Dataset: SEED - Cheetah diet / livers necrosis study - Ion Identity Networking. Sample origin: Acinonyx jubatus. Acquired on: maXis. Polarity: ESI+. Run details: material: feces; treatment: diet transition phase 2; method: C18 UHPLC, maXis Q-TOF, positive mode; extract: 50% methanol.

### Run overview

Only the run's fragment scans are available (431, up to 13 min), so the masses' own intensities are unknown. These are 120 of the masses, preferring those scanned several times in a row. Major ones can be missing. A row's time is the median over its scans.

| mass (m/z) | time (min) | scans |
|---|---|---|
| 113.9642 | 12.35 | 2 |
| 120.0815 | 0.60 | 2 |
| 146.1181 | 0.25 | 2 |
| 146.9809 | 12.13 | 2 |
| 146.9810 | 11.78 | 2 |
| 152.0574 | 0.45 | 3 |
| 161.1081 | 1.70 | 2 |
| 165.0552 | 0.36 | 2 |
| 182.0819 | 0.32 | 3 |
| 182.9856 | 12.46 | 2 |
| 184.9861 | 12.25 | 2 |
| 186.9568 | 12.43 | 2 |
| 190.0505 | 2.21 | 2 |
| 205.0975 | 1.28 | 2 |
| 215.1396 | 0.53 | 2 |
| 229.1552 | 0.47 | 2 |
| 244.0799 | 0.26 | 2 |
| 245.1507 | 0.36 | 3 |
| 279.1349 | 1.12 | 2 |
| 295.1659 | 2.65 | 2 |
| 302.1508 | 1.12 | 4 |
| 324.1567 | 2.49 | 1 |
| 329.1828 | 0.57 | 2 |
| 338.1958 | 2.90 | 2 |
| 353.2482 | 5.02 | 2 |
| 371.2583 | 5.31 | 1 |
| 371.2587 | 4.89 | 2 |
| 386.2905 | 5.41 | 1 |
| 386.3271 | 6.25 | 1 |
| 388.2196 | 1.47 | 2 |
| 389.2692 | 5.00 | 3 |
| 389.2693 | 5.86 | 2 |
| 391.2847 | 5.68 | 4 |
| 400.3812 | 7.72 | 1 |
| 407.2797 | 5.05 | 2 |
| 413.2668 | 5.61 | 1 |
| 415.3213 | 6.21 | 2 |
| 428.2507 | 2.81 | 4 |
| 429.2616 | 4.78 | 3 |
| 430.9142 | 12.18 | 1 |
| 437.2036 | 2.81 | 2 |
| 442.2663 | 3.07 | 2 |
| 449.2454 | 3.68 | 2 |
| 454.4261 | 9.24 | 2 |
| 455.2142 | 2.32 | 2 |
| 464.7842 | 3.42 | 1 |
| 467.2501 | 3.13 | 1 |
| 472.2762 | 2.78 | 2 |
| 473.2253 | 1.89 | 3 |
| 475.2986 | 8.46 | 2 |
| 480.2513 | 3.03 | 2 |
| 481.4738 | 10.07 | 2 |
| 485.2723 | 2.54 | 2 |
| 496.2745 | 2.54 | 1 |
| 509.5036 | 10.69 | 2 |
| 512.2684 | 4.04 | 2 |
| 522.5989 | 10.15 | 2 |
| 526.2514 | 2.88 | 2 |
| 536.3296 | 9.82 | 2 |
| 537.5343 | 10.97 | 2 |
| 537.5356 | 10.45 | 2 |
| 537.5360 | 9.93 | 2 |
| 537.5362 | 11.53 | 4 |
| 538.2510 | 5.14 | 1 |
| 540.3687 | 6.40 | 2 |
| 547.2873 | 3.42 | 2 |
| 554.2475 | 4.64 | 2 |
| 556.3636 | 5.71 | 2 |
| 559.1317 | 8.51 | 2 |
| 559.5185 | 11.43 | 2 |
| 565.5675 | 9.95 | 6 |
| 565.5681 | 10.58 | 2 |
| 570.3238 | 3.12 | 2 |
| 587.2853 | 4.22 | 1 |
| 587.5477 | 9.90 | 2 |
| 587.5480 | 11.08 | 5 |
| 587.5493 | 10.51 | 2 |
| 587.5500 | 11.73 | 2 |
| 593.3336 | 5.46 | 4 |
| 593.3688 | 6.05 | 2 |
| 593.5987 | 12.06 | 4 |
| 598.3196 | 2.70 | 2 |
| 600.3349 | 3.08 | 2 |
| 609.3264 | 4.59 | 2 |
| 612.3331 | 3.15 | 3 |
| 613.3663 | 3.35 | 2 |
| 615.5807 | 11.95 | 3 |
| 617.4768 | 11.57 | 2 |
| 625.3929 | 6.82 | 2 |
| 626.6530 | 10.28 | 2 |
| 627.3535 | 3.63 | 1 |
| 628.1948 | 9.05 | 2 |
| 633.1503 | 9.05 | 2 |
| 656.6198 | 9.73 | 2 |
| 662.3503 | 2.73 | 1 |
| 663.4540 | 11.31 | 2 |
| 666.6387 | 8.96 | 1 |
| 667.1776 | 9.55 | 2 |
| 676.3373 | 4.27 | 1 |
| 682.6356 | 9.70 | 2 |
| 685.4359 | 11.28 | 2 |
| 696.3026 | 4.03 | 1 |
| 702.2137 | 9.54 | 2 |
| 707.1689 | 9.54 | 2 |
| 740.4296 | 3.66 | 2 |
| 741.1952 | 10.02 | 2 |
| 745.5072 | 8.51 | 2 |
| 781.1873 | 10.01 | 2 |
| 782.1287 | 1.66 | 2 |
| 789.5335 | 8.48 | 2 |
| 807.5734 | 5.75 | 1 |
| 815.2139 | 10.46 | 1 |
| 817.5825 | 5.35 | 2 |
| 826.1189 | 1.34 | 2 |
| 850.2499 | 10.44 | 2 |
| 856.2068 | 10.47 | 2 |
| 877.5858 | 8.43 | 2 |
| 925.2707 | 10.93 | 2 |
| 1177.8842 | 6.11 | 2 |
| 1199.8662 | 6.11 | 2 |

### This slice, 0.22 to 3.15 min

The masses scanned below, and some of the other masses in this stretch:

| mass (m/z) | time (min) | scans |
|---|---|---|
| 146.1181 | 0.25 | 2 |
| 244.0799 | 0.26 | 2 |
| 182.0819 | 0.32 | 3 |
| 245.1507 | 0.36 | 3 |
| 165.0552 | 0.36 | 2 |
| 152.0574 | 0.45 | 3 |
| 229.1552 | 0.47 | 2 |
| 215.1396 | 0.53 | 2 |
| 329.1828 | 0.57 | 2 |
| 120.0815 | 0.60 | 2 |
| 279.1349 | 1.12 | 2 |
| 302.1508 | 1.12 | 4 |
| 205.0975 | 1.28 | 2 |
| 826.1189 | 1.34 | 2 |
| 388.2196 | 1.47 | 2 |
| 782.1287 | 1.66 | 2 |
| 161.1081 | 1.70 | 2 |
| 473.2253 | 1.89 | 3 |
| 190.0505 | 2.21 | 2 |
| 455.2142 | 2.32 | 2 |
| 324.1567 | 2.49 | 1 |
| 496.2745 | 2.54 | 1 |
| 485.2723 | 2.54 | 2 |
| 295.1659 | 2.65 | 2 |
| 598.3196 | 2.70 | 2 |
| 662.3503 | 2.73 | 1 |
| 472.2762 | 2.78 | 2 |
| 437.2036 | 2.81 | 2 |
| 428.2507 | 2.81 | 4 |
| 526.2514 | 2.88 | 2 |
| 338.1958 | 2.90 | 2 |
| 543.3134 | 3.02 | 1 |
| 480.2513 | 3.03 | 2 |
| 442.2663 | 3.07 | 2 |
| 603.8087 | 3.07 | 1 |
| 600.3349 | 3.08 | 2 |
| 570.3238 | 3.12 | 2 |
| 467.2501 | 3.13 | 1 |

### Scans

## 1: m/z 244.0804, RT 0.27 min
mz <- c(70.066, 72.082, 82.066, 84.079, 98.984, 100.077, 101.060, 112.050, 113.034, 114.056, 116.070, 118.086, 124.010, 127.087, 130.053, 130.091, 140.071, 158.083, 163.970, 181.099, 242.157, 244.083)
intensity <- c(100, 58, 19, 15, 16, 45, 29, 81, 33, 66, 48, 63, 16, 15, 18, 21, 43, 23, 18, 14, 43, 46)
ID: Tentative composition C8H15NNaO6+. This spectrum alone may not be enough to confirm it.
Fragment ions:
  70.066 C4H8N+ (C4H7NaO6 lost)
  72.082 C4H10N+ (C4H5NaO6 lost)
  82.066 C5H8N+ (C3H7NaO6 lost)
  100.077 C5H10NO+ (C3H5NaO5 lost)
  101.060 C5H9O2+ (C3H6NNaO4 lost)
  114.056 C5H8NO2+ (C3H7NaO4 lost)
  118.086 C5H12NO2+ (C3H3NaO4 lost)
  140.071 C7H10NO2+
  244.083 C8H15NNaO6+ precursor
Structure candidates for C8H15NO6 [M+Na]+, most likely first:
  N-acetylglucosamine, CC(=O)NC1C(O)OC(CO)C(O)C1O 16%
  CN(C=O)C1C(O)OC(CO)C(O)C1O 9%
  N-Acetyl-D-Mannosamine, CC(=O)NC(C=O)C(O)C(O)C(O)CO 6%
  other 69%

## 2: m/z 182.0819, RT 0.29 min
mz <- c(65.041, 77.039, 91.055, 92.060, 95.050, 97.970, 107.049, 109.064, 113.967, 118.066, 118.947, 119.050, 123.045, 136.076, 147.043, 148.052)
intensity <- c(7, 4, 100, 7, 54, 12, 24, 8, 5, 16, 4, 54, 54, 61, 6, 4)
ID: [M+H]+, C9H11NO3, NC(Cc1ccc(O)cc1)C(=O)O, Tyrosine [level 2]. Class: Organic acids and derivatives / Carboxylic acids and derivatives.
Fragment ions:
  77.039 C6H5+ phenyl
  91.055 C7H7+ benzyl/tropylium
  95.050 C6H7O+ from *c1ccc(O)cc1
  107.049 C7H7O+ hydroxybenzyl
  119.050 C8H7O+ (CH5NO2 lost)
  123.045 C7H7O2+ (C2H5NO lost)
  136.076 C8H10NO+ tyrosine immonium

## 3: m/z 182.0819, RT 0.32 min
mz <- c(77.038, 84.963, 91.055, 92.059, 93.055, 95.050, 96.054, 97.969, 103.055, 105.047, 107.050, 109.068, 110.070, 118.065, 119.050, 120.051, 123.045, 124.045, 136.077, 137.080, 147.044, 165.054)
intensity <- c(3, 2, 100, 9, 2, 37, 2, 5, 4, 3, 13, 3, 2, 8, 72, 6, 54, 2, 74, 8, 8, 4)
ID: [M+H]+ of Tyrosine (C9H11NO3); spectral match. NC(Cc1ccc(O)cc1)C(=O)O. Belongs to Organic acids and derivatives / Carboxylic acids and derivatives.
Fragment ions:
  91.055 C7H7+ benzyl/tropylium
  95.050 C6H7O+ from *c1ccc(O)cc1
  103.055 C8H7+ (CH5NO3 lost)
  107.050 C7H7O+ hydroxybenzyl
  118.065 C8H8N+ (CH2O2 + H2O lost)
  119.050 C8H7O+ (CH5NO2 lost)
  123.045 C7H7O2+ (C2H5NO lost)
  136.077 C8H10NO+ tyrosine immonium
  147.044 C9H7O2+ (H2O + NH3 lost)
  165.054 C9H9O3+ (NH3 lost)

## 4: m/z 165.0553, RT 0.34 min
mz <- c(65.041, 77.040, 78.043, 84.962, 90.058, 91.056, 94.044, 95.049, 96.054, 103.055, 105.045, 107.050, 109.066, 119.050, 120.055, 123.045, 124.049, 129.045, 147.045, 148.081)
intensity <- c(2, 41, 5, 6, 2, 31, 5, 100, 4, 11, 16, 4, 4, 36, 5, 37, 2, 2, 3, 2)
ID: Ion formula C9H9O3+; adduct and structure open.
Fragment ions:
  77.040 C6H5+ (C3H4O3 lost)
  91.056 C7H7+ (C2H2O3 lost)
  95.049 C6H7O+ (C3H2O2 lost)
  103.055 C8H7+ (CH2O3 lost)
  119.050 C8H7O+ (CH2O2 lost)
  123.045 C7H7O2+ (C2H2O lost)

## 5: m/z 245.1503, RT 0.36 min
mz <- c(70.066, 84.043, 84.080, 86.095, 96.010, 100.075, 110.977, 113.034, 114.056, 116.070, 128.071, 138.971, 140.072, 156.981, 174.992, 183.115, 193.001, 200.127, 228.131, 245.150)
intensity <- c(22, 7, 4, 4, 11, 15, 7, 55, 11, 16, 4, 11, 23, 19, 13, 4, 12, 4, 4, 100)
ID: Tentative composition C11H21N2O4+. A better scan would help confirm this.
Fragment ions:
  70.066 C4H8N+ (C7H13NO4 lost)
  113.034 C4H5N2O2+ (C7H16O2 lost)
  114.056 C5H8NO2+ (C6H13NO2 lost)
  128.071 C6H10NO2+ (C5H11NO2 lost)
  140.072 C7H10NO2+ (C4H11NO2 lost)
  245.150 C11H21N2O4+ precursor

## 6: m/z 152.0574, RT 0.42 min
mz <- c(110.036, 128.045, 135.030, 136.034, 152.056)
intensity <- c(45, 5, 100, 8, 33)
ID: Ion formula C5H6N5O+; adduct and structure open. Likely class: Imidazopyrimidines.
Fragment ions:
  110.036 C4H4N3O+ (CH2N2 lost)
  135.030 C5H3N4O+ (NH3 lost)
  152.056 C5H6N5O+ precursor

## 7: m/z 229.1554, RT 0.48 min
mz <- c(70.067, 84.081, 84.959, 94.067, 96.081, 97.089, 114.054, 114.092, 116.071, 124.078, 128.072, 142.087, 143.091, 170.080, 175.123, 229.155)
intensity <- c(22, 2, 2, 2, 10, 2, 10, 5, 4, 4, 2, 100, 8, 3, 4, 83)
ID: [M]+ of C11H21N2O3; best candidate, uncertain: Tmap, CC(C(=O)N1CCCC1C(=O)[O-])[N+](C)(C)C.
Fragment ions:
  96.081 C6H10N+ (C5H11NO3 lost)
  114.092 C6H12NO+ (C5H9NO2 lost)
  142.087 C7H12NO2+ (C4H9NO lost)
  229.155 C11H21N2O3+ precursor
Structure candidates, most likely first:
  Tmap, CC(C(=O)N1CCCC1C(=O)[O-])[N+](C)(C)C as [M]+ 68%
  C[N+](C)(C)CCC(=O)N1CCCC1C(=O)O as [M]+ (in silico) 3%
  other 29%

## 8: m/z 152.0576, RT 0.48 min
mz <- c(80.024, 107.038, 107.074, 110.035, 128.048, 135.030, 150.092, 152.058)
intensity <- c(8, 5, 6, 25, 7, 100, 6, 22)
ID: Ion formula C5H6N5O+; adduct and structure open.
Fragment ions:
  80.024 C3H2N3+ (C2H4N2O lost)
  110.035 C4H4N3O+ (CH2N2 lost)
  135.030 C5H3N4O+ (NH3 lost)
  152.058 C5H6N5O+ precursor

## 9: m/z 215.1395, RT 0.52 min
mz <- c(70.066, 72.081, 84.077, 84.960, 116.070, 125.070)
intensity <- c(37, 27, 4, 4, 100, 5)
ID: Valylproline, C10H18N2O3, [M+H]+, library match (level 2). SMILES CC(C)C(N)C(=O)N1CCCC1C(=O)O. Belongs to Organic acids and derivatives > Carboxylic acids and derivatives.
Fragment ions:
  70.066 C4H8N+ pyrrolinium (proline/pyrrolidine immonium)
  72.081 C4H10N+ valine immonium
  116.070 C5H10NO2+ from *N1CCCC1C(=O)O

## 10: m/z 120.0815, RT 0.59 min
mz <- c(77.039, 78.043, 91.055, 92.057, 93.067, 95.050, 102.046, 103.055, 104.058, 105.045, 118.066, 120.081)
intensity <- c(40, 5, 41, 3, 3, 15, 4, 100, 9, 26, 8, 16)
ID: Ion formula C8H10N+; adduct and structure open. May be an in-source fragment.
Fragment ions:
  77.039 C6H5+ (C2H5N lost)
  91.055 C7H7+ (CH3N lost)
  103.055 C8H7+ (NH3 lost)
  120.081 C8H10N+ precursor

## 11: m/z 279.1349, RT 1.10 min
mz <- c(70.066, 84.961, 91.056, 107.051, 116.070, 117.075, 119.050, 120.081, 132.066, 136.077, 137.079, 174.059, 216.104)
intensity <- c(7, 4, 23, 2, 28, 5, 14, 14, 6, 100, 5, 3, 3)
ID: [M+H]+ of C14H18N2O4. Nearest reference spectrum tyrosyl-proline, NC(Cc1ccc(O)cc1)C(=O)N1CCCC1C(=O)O; the fit is partial, so an isomer is as likely. Class: Carboxylic acids and derivatives.
Fragment ions:
  70.066 C4H8N+
  119.050 C8H7O+ (C6H12N2O3 lost)
  120.081 C8H10N+ (C6H9NO4 lost)
  132.066 C5H10NO3+ (C9H9NO lost)
  136.077 C8H10NO+ (C6H9NO3 lost)
  216.104 C13H14NO2+ (CH5NO2 lost)

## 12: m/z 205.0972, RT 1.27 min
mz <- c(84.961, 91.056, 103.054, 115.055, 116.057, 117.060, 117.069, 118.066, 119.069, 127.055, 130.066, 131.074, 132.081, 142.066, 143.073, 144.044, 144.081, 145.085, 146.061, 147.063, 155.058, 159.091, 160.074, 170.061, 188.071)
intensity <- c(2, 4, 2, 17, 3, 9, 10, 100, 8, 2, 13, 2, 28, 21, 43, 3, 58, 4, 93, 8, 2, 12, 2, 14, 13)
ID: Neutral formula C11H12N2O2 ([M+H]+); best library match Tryptophan, SMILES NC(Cc1c[nH]c2ccccc12)C(=O)O. Class: Indoles and derivatives.
Fragment ions:
  115.055 C9H7+ (C2H6N2O2 lost)
  118.066 C8H8N+ from *c1c[nH]c2ccccc12
  127.055 C10H7+ (CH6N2O2 lost)
  130.066 C9H8N+ indolylmethyl (quinolinium)
  132.081 C9H10N+ from *Cc1c[nH]c2ccccc12
  142.066 C10H8N+ (CH5NO2 lost)
  143.073 C10H9N+•
  144.081 C10H10N+ (CH3NO2 lost)
  146.061 C9H8NO+ (C2H5NO lost)
  159.091 C10H11N2+ tryptophan immonium
  170.061 C11H8NO+ (H2O + NH3 lost)
  188.071 C11H10NO2+ (NH3 lost)

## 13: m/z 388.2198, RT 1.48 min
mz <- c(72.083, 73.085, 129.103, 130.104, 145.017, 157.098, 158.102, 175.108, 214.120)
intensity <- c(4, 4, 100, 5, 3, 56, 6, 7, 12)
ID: Likely formula C16H29N5O6 ([M+H]+, ion C16H30N5O6+). Likely class: Polypeptides.
Fragment ions:
  129.103 C6H13N2O+
  157.098 C7H13N2O2+
  175.108 C7H15N2O3+
  214.120 C9H16N3O3+ (C7H14N2O3 lost)

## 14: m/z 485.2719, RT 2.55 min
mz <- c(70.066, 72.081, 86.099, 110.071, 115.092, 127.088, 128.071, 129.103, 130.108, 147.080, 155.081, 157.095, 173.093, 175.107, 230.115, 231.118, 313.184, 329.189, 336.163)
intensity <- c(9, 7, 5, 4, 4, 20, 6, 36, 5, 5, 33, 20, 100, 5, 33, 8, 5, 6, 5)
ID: Likely formula C21H36N6O7 ([M+H]+, ion C21H37N6O7+). Likely class: Polypeptides.
Fragment ions:
  70.066 C4H8N+
  72.081 C4H10N+
  110.071 C5H8N3+
  127.088 C6H11N2O+
  128.071 C6H10NO2+
  129.103 C6H13N2O+
  155.081 C7H11N2O2+
  173.093 C7H13N2O3+
  230.115 C9H16N3O4+
  313.184 C9H25N6O6+ (C12H12O lost)
  329.189 C19H25N2O3+
Structure candidates for C21H36N6O7 [M+H]+, most likely first:
  CC(C)C(NC(=O)CN)C(=O)NC(C(=O)NCC(=O)N1CCCC1C(=O)NCC(=O)O)C(C)C (in silico) 11%
  other 89%

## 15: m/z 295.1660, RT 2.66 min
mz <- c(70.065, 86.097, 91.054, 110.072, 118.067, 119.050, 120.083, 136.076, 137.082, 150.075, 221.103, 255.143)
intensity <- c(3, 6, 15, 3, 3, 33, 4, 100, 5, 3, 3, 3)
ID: H-Tyr-Leu-OH, CC(C)CC(NC(=O)C(N)Cc1ccc(O)cc1)C(=O)O or a close isomer (C15H22N2O4, [M+H]+). Likely class: Carboxylic acids and derivatives.
Fragment ions:
  86.097 C5H12N+
  91.054 C7H7+
  119.050 C8H7O+ (C7H16N2O3 lost)
  136.076 C8H10NO+ (C7H13NO3 lost)
Structure candidates for C15H22N2O4 [M+H]+, most likely first:
  H-Tyr-Leu-OH, CC(C)CC(NC(=O)C(N)Cc1ccc(O)cc1)C(=O)O 40%
  H-Tyr-Ile-OH, CCC(C)C(NC(=O)C(N)Cc1ccc(O)cc1)C(=O)O 9%
  other 51%

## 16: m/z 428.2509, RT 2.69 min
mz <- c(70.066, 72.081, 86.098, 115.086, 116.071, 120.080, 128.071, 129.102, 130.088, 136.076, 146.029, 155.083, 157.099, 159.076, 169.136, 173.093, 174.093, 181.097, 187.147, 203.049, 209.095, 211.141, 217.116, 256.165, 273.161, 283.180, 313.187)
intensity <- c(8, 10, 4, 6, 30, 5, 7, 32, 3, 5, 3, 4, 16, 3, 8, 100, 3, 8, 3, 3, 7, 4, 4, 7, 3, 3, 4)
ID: Likely formula C19H33N5O6 ([M+H]+, ion C19H34N5O6+). Likely class: Polypeptides.
Fragment ions:
  70.066 C4H8N+
  72.081 C4H10N+
  116.071 C5H10NO2+
  128.071 C6H10NO2+
  129.102 C6H13N2O+
  136.076 C8H10NO+
  157.099 C7H13N2O2+
  173.093 C7H13N2O3+
  181.097 C9H13N2O2+
  211.141 C6H19N4O4+

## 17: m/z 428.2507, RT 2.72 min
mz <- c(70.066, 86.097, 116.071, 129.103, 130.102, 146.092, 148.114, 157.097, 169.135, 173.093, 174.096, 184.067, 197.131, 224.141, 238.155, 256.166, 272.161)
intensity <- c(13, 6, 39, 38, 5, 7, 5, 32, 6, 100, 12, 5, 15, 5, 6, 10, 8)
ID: Likely formula C19H33N5O6 ([M+H]+, ion C19H34N5O6+). Likely class: Polypeptides.
Fragment ions:
  70.066 C4H8N+
  86.097 C5H12N+
  116.071 C5H10NO2+
  129.103 C6H13N2O+
  157.097 C7H13N2O2+
  169.135 C9H17N2O+
  173.093 C7H13N2O3+
  224.141 C11H18N3O2+
  238.155 C12H20N3O2+ (C7H14N2O4 lost)
  256.166 C12H22N3O3+ (C7H12N2O3 lost)
  272.161 C12H22N3O4+ (C7H12N2O2 lost)
Structure candidates for C19H33N5O6 [M+H]+, most likely first:
  CC(C)C(NC(=O)CN)C(=O)NC(C(=O)NCC(=O)N1CCCC1C(=O)O)C(C)C (in silico) 17%
  CC(C)C(N)C(=O)NCC(=O)NC(C(=O)NCC(=O)N1CCCC1C(=O)O)C(C)C (in silico) 5%
  other 78%

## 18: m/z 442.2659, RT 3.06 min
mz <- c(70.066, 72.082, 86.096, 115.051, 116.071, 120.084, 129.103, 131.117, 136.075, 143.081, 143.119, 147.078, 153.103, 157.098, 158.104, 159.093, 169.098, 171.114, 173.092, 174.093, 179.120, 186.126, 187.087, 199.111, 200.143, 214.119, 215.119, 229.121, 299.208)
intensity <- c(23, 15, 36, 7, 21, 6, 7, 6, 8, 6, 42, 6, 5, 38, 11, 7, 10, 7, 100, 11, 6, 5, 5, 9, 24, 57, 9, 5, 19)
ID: Likely formula C20H35N5O6 ([M+H]+, ion C20H36N5O6+). Likely class: Polypeptides.
Fragment ions:
  70.066 C4H8N+
  86.096 C5H12N+
  115.051 C4H7N2O2+
  116.071 C5H10NO2+
  129.103 C6H13N2O+
  143.119 C7H15N2O+
  147.078 C5H11N2O3+
  153.103 C8H13N2O+
  157.098 C7H13N2O2+
  159.093 C10H11N2+
  169.098 C8H13N2O2+
  171.114 C8H15N2O2+
  173.092 C7H13N2O3+
  174.093 C11H12NO+
  187.087 C11H11N2O+
  200.143 C14H18N+
  214.119 C9H16N3O3+
  299.208 C14H27N4O3+ (C6H9NO3 lost)

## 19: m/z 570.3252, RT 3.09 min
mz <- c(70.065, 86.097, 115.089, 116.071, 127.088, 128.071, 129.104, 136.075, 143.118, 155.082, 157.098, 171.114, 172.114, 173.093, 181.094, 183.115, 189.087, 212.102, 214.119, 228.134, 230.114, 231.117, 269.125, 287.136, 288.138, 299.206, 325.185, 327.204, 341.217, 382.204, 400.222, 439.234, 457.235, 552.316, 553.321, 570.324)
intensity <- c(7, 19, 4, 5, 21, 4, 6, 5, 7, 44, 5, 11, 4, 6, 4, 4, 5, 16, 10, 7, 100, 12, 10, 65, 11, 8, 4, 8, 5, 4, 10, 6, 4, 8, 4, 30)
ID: Likely formula C25H43N7O8 ([M+H]+, ion C25H44N7O8+). Likely class: Polypeptides.
Fragment ions:
  70.065 C4H8N+
  86.097 C5H12N+
  116.071 C5H10NO2+
  127.088 C6H11N2O+
  143.118 C7H15N2O+
  155.082 C7H11N2O2+
  157.098 C7H13N2O2+
  171.114 C8H15N2O2+
  172.114 C12H14N+
  173.093 C7H13N2O3+
  181.094 C4H13N4O4+
  183.115 C9H15N2O2+
  189.087 C7H13N2O4+
  230.114 C9H16N3O4+
  287.136 C11H19N4O5+
  299.206 C9H27N6O5+
  325.185 C10H25N6O6+
  552.316 C25H42N7O7+ (H2O lost)
  570.324 C25H44N7O8+ precursor

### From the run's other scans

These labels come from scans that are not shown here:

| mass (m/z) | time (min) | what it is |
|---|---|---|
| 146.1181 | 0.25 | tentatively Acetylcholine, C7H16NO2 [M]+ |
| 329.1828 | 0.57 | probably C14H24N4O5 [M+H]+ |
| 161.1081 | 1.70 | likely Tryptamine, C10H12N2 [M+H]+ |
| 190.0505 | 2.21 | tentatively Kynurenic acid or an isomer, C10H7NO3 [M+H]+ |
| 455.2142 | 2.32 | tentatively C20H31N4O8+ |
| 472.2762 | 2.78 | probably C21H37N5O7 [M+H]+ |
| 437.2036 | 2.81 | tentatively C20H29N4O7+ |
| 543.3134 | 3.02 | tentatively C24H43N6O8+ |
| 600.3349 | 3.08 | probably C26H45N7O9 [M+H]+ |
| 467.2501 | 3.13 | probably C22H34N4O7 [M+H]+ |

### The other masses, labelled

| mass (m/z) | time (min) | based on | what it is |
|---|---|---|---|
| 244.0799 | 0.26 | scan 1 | tentatively C8H15NNaO6+ |
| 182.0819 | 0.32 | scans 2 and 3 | putatively Tyrosine, C9H11NO3 [M+H]+ |
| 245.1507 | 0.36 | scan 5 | tentatively C11H21N2O4+ |
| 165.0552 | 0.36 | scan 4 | C9H9O3+ |
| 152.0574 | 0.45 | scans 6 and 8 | C5H6N5O+ |
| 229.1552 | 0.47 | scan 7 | tentatively Tmap, C11H21N2O3 [M]+ |
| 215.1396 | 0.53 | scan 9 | putatively Valylproline, C10H18N2O3 [M+H]+ |
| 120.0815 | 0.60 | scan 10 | C8H10N+ |
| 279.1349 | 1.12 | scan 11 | tentatively tyrosyl-proline or an isomer, C14H18N2O4 [M+H]+ |
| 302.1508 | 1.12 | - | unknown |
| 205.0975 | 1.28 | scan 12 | putatively Tryptophan, C11H12N2O2 [M+H]+ |
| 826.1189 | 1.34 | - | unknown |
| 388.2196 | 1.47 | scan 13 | probably C16H29N5O6 [M+H]+ |
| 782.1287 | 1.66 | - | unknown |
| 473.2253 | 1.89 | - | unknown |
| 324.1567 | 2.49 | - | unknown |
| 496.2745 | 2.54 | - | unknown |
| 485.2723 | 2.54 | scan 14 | probably C21H36N6O7 [M+H]+ |
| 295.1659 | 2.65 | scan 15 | H-Tyr-Leu-OH or an isomer, C15H22N2O4 [M+H]+ |
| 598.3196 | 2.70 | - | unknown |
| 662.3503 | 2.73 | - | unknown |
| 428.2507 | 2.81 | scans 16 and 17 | probably C19H33N5O6 [M+H]+ |
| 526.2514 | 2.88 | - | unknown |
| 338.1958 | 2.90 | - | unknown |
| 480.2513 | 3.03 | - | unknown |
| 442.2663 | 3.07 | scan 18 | probably C20H35N5O6 [M+H]+ |
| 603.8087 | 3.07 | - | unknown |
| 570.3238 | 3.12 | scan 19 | probably C25H43N7O8 [M+H]+ |